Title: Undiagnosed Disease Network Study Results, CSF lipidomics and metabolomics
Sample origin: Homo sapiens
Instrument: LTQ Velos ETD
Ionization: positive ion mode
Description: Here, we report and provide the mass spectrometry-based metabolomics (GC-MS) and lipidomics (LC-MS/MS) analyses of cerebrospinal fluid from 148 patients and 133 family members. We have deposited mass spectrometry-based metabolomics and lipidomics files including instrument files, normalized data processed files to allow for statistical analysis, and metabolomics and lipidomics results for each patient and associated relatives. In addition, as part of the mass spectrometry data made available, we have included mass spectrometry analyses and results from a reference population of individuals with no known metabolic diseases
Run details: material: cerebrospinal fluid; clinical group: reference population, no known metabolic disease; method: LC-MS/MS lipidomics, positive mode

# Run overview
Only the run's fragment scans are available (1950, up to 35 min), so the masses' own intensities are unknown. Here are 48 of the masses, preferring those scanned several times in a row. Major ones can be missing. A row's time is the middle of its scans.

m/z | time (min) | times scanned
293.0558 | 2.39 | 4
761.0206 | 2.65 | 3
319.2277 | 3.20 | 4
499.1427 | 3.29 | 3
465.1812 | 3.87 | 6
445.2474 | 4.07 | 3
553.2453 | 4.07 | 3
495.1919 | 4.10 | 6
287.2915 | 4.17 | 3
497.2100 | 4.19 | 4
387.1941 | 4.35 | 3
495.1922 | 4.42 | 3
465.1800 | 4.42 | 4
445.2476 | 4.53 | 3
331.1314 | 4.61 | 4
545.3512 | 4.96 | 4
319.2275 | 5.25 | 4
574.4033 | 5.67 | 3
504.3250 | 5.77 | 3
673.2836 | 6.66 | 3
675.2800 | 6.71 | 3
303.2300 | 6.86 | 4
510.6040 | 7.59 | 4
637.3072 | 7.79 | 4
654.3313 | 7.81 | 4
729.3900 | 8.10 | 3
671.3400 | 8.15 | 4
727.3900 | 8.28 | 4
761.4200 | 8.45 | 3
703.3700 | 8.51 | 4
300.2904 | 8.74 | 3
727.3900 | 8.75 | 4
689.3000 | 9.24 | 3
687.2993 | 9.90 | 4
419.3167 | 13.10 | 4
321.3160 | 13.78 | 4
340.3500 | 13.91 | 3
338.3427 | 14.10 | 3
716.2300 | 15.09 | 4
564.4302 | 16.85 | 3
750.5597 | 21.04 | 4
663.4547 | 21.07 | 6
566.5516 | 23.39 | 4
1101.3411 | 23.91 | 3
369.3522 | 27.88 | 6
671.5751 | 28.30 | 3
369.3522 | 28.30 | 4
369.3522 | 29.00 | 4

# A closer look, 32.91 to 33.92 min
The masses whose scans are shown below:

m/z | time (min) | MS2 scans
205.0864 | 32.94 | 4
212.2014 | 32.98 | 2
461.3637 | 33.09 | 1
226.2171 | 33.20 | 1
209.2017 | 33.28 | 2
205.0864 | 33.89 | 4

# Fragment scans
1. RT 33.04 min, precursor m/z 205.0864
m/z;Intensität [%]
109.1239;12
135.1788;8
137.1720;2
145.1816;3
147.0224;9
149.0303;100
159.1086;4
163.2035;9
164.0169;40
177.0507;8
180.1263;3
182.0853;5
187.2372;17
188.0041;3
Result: Ion formula probably C12H13O3+. This scan alone may not settle the call. Much of the strong signal is not assigned to this ion.

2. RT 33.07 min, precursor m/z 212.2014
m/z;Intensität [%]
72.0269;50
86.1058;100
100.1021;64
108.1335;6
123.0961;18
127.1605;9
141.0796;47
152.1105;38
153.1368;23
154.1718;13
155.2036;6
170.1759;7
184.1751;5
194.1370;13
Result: Ion formula probably C13H26NO+. Much of the strong signal is not assigned to this ion.

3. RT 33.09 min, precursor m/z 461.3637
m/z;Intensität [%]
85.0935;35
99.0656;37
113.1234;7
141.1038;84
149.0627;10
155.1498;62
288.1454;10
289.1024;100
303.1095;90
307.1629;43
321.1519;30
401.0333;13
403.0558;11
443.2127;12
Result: Fragments with one fitting formula: 141.1038 C7H13N2O+, 99.0656 C3H7N4+. Formula: undetermined. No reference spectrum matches.

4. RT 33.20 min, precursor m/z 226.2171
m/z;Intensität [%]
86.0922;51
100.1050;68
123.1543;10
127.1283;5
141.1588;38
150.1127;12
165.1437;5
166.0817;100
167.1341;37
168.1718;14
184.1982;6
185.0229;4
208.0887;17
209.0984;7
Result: Ion formula probably C14H28NO+. This scan alone may not settle the call. Much of the strong signal is not assigned to this ion.

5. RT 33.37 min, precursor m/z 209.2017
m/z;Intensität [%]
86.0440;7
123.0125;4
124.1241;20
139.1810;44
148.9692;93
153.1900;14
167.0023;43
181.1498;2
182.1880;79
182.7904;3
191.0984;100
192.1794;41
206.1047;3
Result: Ion formula probably C13H25N2+. This scan alone may not settle the call.

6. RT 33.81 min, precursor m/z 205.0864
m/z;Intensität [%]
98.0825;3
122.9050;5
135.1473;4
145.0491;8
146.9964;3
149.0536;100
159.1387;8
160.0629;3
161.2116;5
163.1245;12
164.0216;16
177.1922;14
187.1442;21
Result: The ion is C12H13O3+. This scan alone may not settle the call. Much of the strong signal is not assigned to this ion.

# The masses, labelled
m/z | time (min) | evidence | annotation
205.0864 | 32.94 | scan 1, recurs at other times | tentatively C12H13O3+ (the spectrum may be mixed) (perhaps background, or a peak's tail)
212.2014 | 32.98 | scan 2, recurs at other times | tentatively C13H26NO+ (the spectrum may be mixed) (perhaps background, or a peak's tail)
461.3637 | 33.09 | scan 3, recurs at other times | unassigned (perhaps background, or a peak's tail)
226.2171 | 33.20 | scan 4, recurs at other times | tentatively C14H28NO+ (the spectrum may be mixed) (perhaps background, or a peak's tail)
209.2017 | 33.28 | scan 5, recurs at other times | tentatively C13H25N2+ (perhaps background, or a peak's tail)
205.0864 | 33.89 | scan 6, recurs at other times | probably C12H13O3+ (the spectrum may be mixed) (perhaps background, or a peak's tail)